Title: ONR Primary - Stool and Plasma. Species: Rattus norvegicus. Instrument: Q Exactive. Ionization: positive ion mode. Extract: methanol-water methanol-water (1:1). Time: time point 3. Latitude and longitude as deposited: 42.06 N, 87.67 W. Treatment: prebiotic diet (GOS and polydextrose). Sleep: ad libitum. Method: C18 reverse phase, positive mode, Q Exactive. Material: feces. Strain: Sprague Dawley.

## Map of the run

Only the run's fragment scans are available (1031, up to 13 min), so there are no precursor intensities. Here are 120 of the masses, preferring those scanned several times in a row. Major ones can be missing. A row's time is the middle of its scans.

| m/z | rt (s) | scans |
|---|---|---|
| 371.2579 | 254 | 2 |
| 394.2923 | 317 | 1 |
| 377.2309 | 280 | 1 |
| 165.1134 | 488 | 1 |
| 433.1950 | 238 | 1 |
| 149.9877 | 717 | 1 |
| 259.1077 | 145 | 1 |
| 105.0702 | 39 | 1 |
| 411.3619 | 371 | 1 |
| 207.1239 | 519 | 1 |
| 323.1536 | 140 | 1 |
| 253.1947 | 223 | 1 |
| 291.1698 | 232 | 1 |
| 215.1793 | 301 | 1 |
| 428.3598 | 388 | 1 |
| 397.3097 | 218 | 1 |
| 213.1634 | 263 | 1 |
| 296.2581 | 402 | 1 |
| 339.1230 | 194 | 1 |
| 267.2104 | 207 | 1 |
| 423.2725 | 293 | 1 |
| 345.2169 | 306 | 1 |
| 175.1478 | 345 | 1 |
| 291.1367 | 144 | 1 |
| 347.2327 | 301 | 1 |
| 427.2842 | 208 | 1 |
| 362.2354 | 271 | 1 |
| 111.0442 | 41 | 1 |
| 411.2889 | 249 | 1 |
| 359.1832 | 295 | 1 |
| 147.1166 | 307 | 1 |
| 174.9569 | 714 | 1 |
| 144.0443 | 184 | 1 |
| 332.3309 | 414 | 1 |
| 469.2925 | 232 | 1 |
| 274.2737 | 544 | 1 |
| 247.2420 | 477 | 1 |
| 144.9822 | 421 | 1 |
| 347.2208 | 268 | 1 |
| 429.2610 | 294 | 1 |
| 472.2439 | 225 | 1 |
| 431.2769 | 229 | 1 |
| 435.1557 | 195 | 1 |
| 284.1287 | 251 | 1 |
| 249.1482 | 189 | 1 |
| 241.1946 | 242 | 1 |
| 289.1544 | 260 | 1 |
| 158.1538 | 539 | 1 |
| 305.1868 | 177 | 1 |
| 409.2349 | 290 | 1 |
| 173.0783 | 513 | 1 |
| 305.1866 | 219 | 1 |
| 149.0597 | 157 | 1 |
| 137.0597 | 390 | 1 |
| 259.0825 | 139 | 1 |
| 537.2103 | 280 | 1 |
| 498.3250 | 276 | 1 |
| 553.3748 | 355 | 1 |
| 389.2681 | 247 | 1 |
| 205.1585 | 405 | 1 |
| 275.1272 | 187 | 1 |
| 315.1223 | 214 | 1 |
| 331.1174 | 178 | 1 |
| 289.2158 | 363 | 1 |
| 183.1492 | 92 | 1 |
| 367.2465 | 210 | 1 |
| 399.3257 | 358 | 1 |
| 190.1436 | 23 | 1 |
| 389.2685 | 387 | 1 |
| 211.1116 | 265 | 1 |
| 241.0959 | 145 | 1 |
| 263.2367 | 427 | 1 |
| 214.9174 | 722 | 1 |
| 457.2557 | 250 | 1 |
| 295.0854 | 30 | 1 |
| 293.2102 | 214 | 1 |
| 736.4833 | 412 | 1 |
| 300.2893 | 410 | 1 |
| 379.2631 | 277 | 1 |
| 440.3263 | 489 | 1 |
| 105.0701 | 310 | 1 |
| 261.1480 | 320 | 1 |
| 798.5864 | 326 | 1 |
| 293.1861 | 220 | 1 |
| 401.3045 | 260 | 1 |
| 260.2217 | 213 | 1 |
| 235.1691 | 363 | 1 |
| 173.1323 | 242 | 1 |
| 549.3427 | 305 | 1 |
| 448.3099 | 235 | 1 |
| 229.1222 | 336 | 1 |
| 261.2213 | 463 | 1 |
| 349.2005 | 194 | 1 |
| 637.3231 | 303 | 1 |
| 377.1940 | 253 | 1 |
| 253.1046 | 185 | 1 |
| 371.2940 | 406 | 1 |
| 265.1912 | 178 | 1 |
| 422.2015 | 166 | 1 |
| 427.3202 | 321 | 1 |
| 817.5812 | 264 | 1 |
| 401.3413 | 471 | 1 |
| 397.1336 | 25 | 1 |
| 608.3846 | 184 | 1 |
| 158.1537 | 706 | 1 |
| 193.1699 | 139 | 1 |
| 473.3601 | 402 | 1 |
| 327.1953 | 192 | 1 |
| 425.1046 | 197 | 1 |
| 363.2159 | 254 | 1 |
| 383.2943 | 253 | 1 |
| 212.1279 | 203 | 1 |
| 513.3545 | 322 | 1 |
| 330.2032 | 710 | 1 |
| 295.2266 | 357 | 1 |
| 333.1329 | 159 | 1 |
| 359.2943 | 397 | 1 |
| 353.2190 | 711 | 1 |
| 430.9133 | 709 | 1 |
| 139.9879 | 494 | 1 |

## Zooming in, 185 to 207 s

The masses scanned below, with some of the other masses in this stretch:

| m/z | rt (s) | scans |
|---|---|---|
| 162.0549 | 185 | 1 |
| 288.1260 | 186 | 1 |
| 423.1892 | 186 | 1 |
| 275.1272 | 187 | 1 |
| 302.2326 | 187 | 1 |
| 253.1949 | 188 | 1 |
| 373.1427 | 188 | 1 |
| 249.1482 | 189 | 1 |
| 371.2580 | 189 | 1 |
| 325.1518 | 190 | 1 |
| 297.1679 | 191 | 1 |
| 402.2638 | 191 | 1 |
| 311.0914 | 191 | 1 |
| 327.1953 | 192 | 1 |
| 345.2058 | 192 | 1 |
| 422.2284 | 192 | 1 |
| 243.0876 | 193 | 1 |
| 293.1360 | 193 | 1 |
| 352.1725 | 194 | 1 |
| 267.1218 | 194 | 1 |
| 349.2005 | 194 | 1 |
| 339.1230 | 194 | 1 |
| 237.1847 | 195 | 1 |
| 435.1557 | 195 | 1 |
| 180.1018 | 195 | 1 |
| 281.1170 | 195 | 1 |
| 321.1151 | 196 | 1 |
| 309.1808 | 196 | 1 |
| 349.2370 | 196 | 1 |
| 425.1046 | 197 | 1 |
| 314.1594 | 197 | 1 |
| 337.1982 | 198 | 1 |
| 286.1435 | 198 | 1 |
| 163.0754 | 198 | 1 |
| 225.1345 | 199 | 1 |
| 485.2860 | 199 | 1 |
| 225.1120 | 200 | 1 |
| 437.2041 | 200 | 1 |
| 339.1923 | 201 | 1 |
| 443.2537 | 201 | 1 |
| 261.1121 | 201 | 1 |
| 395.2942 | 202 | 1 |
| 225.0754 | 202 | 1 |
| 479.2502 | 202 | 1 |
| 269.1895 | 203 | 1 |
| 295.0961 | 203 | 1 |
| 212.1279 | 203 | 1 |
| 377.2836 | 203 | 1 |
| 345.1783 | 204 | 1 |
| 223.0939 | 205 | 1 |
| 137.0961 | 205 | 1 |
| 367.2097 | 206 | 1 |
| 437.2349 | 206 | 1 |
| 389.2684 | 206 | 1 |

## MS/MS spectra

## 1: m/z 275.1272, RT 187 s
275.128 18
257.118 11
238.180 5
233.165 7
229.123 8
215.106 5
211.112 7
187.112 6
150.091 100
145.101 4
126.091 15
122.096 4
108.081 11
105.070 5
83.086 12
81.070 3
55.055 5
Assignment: Tentative composition C16H19O4+. Much of the strong signal is not assigned to this ion.

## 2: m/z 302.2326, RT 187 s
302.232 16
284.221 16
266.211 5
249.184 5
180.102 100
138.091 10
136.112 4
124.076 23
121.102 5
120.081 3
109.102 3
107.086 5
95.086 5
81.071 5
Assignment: Ion C16H32NO4+, likely [M+H]+ of C16H31NO4; structure open. Much of the strong signal is not assigned to this ion.

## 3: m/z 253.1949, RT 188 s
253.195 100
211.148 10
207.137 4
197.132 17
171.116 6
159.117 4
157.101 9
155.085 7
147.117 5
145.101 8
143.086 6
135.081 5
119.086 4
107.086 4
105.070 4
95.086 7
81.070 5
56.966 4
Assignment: The ion is C19H25+. (p = 1.00).
Peaks:
- 81.070: C6H9+
- 95.086: C7H11+
- 105.070: C8H9+
- 107.086: C8H11+
- 119.086: C9H11+
- 143.086: C11H11+
- 145.101: C11H13+
- 147.117: C11H15+
- 155.085: C12H11+ (C7H14 lost)
- 157.101: C12H13+ (C7H12 lost)
- 159.117: C12H15+ (C7H10 lost)
- 171.116: C13H15+ (C6H10 lost)
- 197.132: C15H17+ (C4H8 lost)
- 211.148: C16H19+ (C3H6 lost)
- 253.195: C19H25+ (precursor)

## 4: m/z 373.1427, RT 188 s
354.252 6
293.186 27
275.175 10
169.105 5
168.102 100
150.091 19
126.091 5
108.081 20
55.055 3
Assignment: Precursor loses SO3 to 293.186. Tentative formulas, best first: C16H25N2O6S+ 0.66. If right, neutral C16H24N2O6S, [M+H]+. If C16H25N2O6S+: assigned product ions: 293.186 C16H25N2O3+, 275.175 C16H23N2O2+, 168.102 C9H14NO2+, 150.091 C9H12NO+, 126.091 C7H12NO+, 108.081 C7H10N+.

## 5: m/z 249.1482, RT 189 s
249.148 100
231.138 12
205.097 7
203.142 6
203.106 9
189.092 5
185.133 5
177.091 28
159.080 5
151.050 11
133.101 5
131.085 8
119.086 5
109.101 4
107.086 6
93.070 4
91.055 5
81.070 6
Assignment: The ion is C15H21O3+. (p = 1.00).
Peaks:
- 81.070: C6H9+
- 91.055: C7H7+
- 93.070: C7H9+
- 107.086: C8H11+
- 109.101: C8H13+
- 119.086: C9H11+
- 131.085: C10H11+
- 133.101: C10H13+
- 159.080: C11H11O+ (C4H10O2 lost)
- 177.091: C11H13O2+ (C4H8O lost)
- 185.133: C14H17+ (CH2O2 + H2O lost)
- 189.092: C12H13O2+ (C3H8O lost)
- 203.106: C13H15O2+ (C2H6O lost)
- 203.142: C14H19O+ (CH2O2 lost)
- 231.138: C15H19O2+ (H2O lost)
- 249.148: C15H21O3+ (precursor)
Possible structures for C15H20O3 [M+H]+ (probability):
- C=C1C(=O)OC2CC3(C)CCC(O)C(C)C3=CC12 (7%)
- inuviscolide, C=C1C(=O)OC2CC(=C)C3CCC(C)(O)C3CC12 (4%)
- other (89%)

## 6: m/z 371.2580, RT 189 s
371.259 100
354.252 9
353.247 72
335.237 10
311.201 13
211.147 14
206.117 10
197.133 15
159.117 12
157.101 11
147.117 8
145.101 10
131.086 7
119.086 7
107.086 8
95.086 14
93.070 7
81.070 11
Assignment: Ion C24H35O3+, likely [M+H-2H2O]+ of C24H38O5; structure open. (p = 0.77).
Peaks:
- 81.070: C6H9+
- 93.070: C7H9+
- 95.086: C7H11+
- 107.086: C8H11+
- 119.086: C9H11+
- 131.086: C10H11+
- 145.101: C11H13+
- 147.117: C11H15+
- 157.101: C12H13+
- 159.117: C12H15+
- 197.133: C15H17+
- 211.147: C16H19+
- 311.201: C21H27O2+ (C3H8O lost)
- 335.237: C24H31O+ (2 H2O lost)
- 353.247: C24H33O2+ (H2O lost)
- 371.259: C24H35O3+ (precursor)
Possible structures for C24H38O5 [M+H-2H2O]+ (probability):
- CC(CCC(=O)O)C1CCC2C3C(=CC(O)C12C)C1(C)CCC(O)CC1CC3O (12%)
- CC(CCC(=O)O)C1CCC2C3C(=O)C(O)C4CC(O)CCC4(C)C3CCC12C (10%)
- CC(CCC(=O)O)C1CCC2C3C(O)C=C4CC(O)CCC4(C)C3C(O)CC12C (3%)
- other (75%)

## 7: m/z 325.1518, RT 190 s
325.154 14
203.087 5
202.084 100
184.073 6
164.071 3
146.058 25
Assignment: Ion C17H22N2NaO3+, likely [M+Na]+ of C17H22N2O3; structure open. (p = 0.72).
Peaks:
- 146.058: C7H9NNaO+
- 202.084: C10H13NNaO2+
- 325.154: C17H22N2NaO3+ (precursor)

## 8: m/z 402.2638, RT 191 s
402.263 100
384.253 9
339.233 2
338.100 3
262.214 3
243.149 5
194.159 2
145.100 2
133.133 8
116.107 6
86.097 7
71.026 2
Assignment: Tentative composition C24H36NO4+. (p = 0.71).
Peaks:
- 86.097: C5H12N+
- 116.107: C6H14NO+
- 339.233: C23H31O2+ (CH5NO2 lost)
- 384.253: C24H34NO3+ (H2O lost)
- 402.263: C24H36NO4+ (precursor)
Possible structures (probability):
- Aspochalasin D, CC1=CC2C=C(C)C(C)C3C(CC(C)C)N=C(O)C23C(=O)C=CC(O)C(O)CC1 as [M+H]+ (18%)
- Aspochalasin M, CC1=CC2C=C(C)C(C)C3C(CC(C)C)NC(=O)C23C(=O)CCC(O)C(=O)CC1 as [M+H]+ (11%)
- Aspochalasin E, CC1=CC2C=C(C)C(C)C3C(CC(C)C)NC(=O)C23C(=O)CC(O)C(O)C(O)CC1 as [M+H-H2O]+ (9%)
- other (62%)

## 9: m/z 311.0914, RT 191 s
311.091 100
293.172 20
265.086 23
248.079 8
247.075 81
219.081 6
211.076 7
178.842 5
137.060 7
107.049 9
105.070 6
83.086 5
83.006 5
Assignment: The ion is C18H15O5+. (p = 1.00).
Peaks:
- 105.070: C8H9+
- 107.049: C7H7O+
- 137.060: C8H9O2+
- 211.076: C14H11O2+
- 219.081: C16H11O+ (C2H4O4 lost)
- 247.075: C17H11O2+ (CH2O2 + H2O lost)
- 265.086: C17H13O3+ (CH2O2 lost)
- 311.091: C18H15O5+ (precursor)

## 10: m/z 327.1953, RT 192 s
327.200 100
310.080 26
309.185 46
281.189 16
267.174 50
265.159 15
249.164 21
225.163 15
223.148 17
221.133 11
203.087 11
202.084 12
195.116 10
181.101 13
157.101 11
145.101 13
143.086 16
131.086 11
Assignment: Precursor loses H2O to 309.185, CH2O2 to 281.189, C2H4O2 to 267.174. Low-mass fragments fit 157.101 C12H13+, 145.101 C11H13+, 143.086 C11H11+, 131.086 C10H11+.

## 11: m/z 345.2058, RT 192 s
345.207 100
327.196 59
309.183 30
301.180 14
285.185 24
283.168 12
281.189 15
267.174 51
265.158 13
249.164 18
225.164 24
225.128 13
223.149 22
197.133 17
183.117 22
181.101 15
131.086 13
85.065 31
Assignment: The ion is C21H29O4+. (p = 1.00).
Peaks:
- 85.065: C5H9O+
- 131.086: C10H11+
- 181.101: C14H13+
- 183.117: C14H15+
- 197.133: C15H17+
- 223.149: C17H19+
- 225.128: C16H17O+
- 225.164: C17H21+
- 249.164: C19H21+
- 265.158: C19H21O+
- 267.174: C19H23O+ (C2H6O3 lost)
- 281.189: C20H25O+ (CH2O2 + H2O lost)
- 285.185: C19H25O2+ (C2H4O2 lost)
- 301.180: C19H25O3+ (C2H4O lost)
- 327.196: C21H27O3+ (H2O lost)
- 345.207: C21H29O4+ (precursor)

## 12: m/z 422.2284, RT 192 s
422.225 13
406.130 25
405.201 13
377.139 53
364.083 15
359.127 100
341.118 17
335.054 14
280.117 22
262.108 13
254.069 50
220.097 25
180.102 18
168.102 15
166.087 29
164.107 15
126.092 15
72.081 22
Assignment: Tentative composition C21H32N3O6+. A better scan would help confirm this. Much of the strong signal is not assigned to this ion.

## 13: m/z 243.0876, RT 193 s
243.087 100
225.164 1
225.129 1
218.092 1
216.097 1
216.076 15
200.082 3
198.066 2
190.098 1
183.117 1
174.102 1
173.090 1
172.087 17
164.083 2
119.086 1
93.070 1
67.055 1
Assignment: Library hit: lumichrome; C12H10N4O2; [M+H]+; Cc1cc2nc3[nH]c(=O)[nH]c(=O)c3nc2cc1C.
Peaks:
- 172.087: C10H10N3+ (C2HNO2 lost)
- 198.066: C11H8N3O+ (CH3NO lost)
- 200.082: C11H10N3O+ (HNCO lost)
- 216.076: C11H10N3O2+ (HCN lost)
- 243.087: C12H11N4O2+ (precursor)

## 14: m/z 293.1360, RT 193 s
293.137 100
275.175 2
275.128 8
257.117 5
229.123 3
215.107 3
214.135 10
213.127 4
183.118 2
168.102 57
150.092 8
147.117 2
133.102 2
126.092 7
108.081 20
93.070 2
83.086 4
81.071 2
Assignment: Low-mass fragments fit 150.092 C9H12NO+, 126.092 C7H12NO+, 108.081 C7H10N+, 83.086 C6H11+.

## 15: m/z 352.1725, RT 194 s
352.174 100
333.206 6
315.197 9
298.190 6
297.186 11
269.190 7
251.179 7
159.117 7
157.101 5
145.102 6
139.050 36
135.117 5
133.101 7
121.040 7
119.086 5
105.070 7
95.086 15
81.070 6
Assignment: Low-mass fragments fit 159.117 C12H15+, 157.101 C12H13+, 145.102 C11H13+, 139.050 C6H7N2O2+, 135.117 C10H15+, 133.101 C10H13+, 119.086 C9H11+, 105.070 C8H9+, 95.086 C7H11+, 81.070 C6H9+.

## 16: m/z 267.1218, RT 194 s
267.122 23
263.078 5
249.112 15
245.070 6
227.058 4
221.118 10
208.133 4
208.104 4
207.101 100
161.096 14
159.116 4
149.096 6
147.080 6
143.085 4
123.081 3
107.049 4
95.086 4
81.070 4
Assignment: Ion C14H19O5+, likely [M+H]+ of C14H18O5; structure open. (p = 0.90).
Peaks:
- 147.080: C10H11O+
- 149.096: C10H13O+
- 159.116: C12H15+
- 161.096: C11H13O+
- 207.101: C12H15O3+ (C2H4O2 lost)
- 221.118: C13H17O3+ (CH2O2 lost)
- 249.112: C14H17O4+ (H2O lost)
- 267.122: C14H19O5+ (precursor)
Possible structures for C14H18O5 [M+H]+ (probability):
- Cc1c(C=CCCC(=O)O)oc(CCC(=O)O)c1C (in silico) (17%)
- other (83%)

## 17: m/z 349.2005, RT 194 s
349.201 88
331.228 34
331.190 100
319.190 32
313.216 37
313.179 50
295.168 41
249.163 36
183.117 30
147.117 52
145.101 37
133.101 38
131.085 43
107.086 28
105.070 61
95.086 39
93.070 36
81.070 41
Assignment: Ion C20H29O5+, likely [M+H]+ of C20H28O5; structure open. (p = 0.83).
Peaks:
- 81.070: C6H9+
- 93.070: C7H9+
- 95.086: C7H11+
- 105.070: C8H9+
- 107.086: C8H11+
- 131.085: C10H11+
- 133.101: C10H13+
- 145.101: C11H13+
- 147.117: C11H15+
- 183.117: C14H15+
- 249.163: C19H21+
- 313.179: C20H25O3+ (2 H2O lost)
- 319.190: C19H27O4+ (CH2O lost)
- 331.190: C20H27O4+ (H2O lost)
- 349.201: C20H29O5+ (precursor)

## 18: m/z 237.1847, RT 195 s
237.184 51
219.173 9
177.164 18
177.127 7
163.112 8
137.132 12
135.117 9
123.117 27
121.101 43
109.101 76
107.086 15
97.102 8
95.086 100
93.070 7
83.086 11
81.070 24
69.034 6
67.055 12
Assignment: The ion is C15H25O2+. (p = 1.00).
Peaks:
- 67.055: C5H7+
- 69.034: C4H5O+
- 81.070: C6H9+
- 83.086: C6H11+
- 93.070: C7H9+
- 95.086: C7H11+
- 97.102: C7H13+
- 107.086: C8H11+
- 109.101: C8H13+
- 121.101: C9H13+
- 123.117: C9H15+
- 135.117: C10H15+
- 137.132: C10H17+
- 163.112: C11H15O+ (C4H10O lost)
- 177.127: C12H17O+ (C3H8O lost)
- 177.164: C13H21+ (C2H4O2 lost)
- 237.184: C15H25O2+ (precursor)

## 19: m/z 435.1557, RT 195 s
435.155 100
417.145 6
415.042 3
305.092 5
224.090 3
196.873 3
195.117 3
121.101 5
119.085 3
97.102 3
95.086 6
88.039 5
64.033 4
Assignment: Tentative composition C19H28N2NaO6S+. (p = 0.60).
Peaks:
- 88.039: C3H6NO2+
- 95.086: C7H11+
- 97.102: C7H13+
- 119.085: C9H11+
- 121.101: C9H13+
- 224.090: C9H15NNaO4+
- 417.145: C19H26N2NaO5S+ (H2O lost)
- 435.155: C19H28N2NaO6S+ (precursor)
Possible structures for C19H28N2O6S [M+Na]+ (probability):
- COCC(=O)Nc1nc2c(s1)CC1C(C)(CO)C(O)CCC1(C)C2CC(=O)O (10%)
- other (90%)

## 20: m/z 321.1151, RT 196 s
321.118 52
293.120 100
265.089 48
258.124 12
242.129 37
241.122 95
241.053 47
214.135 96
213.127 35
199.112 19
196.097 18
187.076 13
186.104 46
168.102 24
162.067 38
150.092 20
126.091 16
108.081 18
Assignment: Precursor loses CO to 293.120. Low-mass fragments fit 126.091 C7H12NO+, 108.081 C7H10N+.

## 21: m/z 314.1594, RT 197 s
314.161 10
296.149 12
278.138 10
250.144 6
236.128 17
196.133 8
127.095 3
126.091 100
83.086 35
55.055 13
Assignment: The ion is C15H24NO6+. A better scan would help confirm this. (p = 0.95).
Peaks:
- 55.055: C4H7+
- 83.086: C6H11+
- 126.091: C7H12NO+
- 196.133: C11H18NO2+
- 236.128: C13H18NO3+ (C2H6O3 lost)
- 250.144: C14H20NO3+ (CH2O2 + H2O lost)
- 278.138: C15H20NO4+ (2 H2O lost)
- 296.149: C15H22NO5+ (H2O lost)
- 314.161: C15H24NO6+ (precursor)

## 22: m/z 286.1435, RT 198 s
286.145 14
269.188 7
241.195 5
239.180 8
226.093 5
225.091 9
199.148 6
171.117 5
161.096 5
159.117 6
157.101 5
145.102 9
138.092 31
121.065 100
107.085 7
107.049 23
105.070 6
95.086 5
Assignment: Tentatively 3-(4-hydroxyphenyl)-N-[2-(4-hydroxyphenyl)ethyl]propanamide, O=C(CCc1ccc(O)cc1)NCCc1ccc(O)cc1 (C17H19NO3, [M+H]+). (p = 0.68). Class: Phenols.
Peaks:
- 95.086: C7H11+
- 105.070: C8H9+
- 107.049: C7H7O+
- 107.085: C8H11+
- 121.065: C8H9O+
- 138.092: C8H12NO+
- 145.102: C11H13+
- 157.101: C12H13+
- 159.117: C12H15+
- 161.096: C11H13O+
- 171.117: C13H15+
- 199.148: C15H19+ (C2HNO3 lost)
- 225.091: C15H13O2+ (C2H7NO lost)
- 286.145: C17H20NO3+ (precursor)
Possible structures for C17H19NO3 [M+H]+ (probability):
- 3-(4-hydroxyphenyl)-N-[2-(4-hydroxyphenyl)ethyl]propanamide, O=C(CCc1ccc(O)cc1)NCCc1ccc(O)cc1 (68%)
- other (32%)

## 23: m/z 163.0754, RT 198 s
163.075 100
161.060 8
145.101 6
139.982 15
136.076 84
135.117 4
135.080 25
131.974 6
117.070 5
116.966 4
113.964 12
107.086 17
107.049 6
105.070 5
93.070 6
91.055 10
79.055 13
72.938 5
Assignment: The ion is C10H11O2+.

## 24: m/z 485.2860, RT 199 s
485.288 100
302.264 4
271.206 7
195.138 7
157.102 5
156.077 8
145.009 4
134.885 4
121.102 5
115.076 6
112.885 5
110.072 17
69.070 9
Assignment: Low-mass fragments fit 157.102 C12H13+, 156.077 C6H10N3O2+, 121.102 C9H13+, 115.076 C6H11O2+, 110.072 C5H8N3+, 69.070 C5H9+. Possible markers: 110.072 (histidine immonium).

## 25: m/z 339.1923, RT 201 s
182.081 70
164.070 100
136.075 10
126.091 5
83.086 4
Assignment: Tentative composition C20H28NaO3+. Another ion of the same compound would help confirm this. Much of the strong signal is not assigned to this ion.

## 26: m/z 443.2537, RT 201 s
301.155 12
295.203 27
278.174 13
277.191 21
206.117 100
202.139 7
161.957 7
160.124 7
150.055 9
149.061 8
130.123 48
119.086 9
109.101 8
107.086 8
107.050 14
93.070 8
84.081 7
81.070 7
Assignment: Ion C25H35N2O5+, likely [M+H]+ of C25H34N2O5; structure open. (p = 0.77).
Peaks:
- 81.070: C6H9+
- 84.081: C5H10N+
- 93.070: C7H9+
- 107.050: C7H7O+
- 107.086: C8H11+
- 109.101: C8H13+
- 119.086: C9H11+
- 130.123: C7H16NO+
- 149.061: C9H9O2+
- 150.055: C8H8NO2+
- 206.117: C12H16NO2+
- 277.191: C16H25N2O2+
- 295.203: C16H27N2O3+
- 301.155: C17H21N2O3+
Possible structures for C25H34N2O5 [M+H]+ (probability):
- O=C(CCc1ccc(O)cc1)NCCCN(CCCCO)C(=O)CCc1ccc(O)cc1 (in silico) (18%)
- other (82%)

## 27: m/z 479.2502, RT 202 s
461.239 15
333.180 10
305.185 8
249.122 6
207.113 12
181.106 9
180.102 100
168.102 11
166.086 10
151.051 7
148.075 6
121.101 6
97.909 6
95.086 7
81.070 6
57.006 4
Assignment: Low-mass fragments fit 166.086 C9H12NO2+, 121.101 C9H13+, 81.070 C6H9+.

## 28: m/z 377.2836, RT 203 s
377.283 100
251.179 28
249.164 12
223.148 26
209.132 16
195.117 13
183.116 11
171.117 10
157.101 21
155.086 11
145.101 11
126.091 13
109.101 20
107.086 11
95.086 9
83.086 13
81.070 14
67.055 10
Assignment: Ion C27H37O+, likely [M+H-2H2O]+ of C27H40O3; structure open. (p = 0.72).
Peaks:
- 67.055: C5H7+
- 81.070: C6H9+
- 83.086: C6H11+
- 95.086: C7H11+
- 107.086: C8H11+
- 109.101: C8H13+
- 145.101: C11H13+
- 155.086: C12H11+
- 157.101: C12H13+
- 171.117: C13H15+
- 183.116: C14H15+
- 195.117: C15H15+
- 209.132: C16H17+
- 223.148: C17H19+
- 249.164: C19H21+
- 251.179: C19H23+
- 377.283: C27H37O+ (precursor)
Possible structures for C27H40O3 [M+H-2H2O]+ (probability):
- Calcipotriol, C=C1C(=CC=C2CCCC3(C)C2CCC3C(C)C=CC(O)C2CC2)CC(O)CC1O (37%)
- CC(C=CC(O)C1CC1)C1CCC2C3=CC=C4CC(O)CC(O)C4(C)C3CCC21C (16%)
- other (47%)

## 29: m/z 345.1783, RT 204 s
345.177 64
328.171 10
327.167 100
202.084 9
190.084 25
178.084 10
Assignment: Precursor loses H2O to 327.167. Tentative formulas, best first: C17H26N2NaO4+ 0.31.

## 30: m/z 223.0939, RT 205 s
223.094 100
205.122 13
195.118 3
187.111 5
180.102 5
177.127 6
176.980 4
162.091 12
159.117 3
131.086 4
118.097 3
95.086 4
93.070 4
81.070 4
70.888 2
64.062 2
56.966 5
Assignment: Tentative composition C10H16NaO4+. Another ion of the same compound would help confirm this.

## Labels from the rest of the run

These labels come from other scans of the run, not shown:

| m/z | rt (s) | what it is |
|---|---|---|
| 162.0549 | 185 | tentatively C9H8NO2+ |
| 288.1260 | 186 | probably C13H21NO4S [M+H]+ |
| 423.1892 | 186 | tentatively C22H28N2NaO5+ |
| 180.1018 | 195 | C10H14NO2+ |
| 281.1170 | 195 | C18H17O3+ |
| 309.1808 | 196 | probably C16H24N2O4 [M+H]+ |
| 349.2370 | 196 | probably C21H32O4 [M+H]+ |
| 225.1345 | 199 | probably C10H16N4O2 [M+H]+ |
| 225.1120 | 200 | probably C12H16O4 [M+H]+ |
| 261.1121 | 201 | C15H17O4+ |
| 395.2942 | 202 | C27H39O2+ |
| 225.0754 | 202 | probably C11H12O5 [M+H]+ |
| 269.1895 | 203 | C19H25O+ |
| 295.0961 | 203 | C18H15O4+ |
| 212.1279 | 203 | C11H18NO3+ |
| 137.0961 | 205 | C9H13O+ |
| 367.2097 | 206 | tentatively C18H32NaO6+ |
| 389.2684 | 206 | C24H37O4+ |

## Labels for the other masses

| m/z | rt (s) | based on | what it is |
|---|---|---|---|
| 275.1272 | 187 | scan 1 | tentatively C16H19O4+ (the spectrum may be mixed) |
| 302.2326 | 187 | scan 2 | probably C16H31NO4 [M+H]+ (the spectrum may be mixed) |
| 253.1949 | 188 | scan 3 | C19H25+ |
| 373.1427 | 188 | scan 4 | unassigned |
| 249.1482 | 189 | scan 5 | C15H21O3+ |
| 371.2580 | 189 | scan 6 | probably C24H38O5 [M+H-2H2O]+ |
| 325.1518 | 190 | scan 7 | probably C17H22N2O3 [M+Na]+ |
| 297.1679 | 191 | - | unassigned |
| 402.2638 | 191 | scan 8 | tentatively C24H36NO4+ |
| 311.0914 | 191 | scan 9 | C18H15O5+ |
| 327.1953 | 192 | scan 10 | unassigned |
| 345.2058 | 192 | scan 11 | C21H29O4+ |
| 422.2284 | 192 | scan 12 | tentatively C21H32N3O6+ (the spectrum may be mixed) |
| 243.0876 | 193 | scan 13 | putatively lumichrome, C12H10N4O2 [M+H]+ |
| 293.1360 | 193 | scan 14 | unassigned |
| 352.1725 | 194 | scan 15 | unassigned |
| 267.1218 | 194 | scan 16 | probably C14H18O5 [M+H]+ |
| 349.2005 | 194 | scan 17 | probably C20H28O5 [M+H]+ |
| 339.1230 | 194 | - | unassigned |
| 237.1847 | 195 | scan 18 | C15H25O2+ |
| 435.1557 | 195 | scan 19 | tentatively C19H28N2NaO6S+ |
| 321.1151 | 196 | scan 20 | unassigned |
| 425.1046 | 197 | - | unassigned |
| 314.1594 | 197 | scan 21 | probably C15H24NO6+ |
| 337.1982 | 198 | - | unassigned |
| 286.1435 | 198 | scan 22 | tentatively 3-(4-hydroxyphenyl)-N-[2-(4-hydroxyphenyl)ethyl]propanamide, C17H19NO3 [M+H]+ |
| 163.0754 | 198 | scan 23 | probably C10H11O2+ |
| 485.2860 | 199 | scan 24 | unassigned |
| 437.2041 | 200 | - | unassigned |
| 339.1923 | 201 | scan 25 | tentatively C20H28NaO3+ (the spectrum may be mixed) |
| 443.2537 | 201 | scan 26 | probably C25H34N2O5 [M+H]+ |
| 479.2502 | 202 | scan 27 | unassigned |
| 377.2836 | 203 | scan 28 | probably C27H40O3 [M+H-2H2O]+ |
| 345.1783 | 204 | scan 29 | unassigned |
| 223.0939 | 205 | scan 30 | tentatively C10H16NaO4+ |
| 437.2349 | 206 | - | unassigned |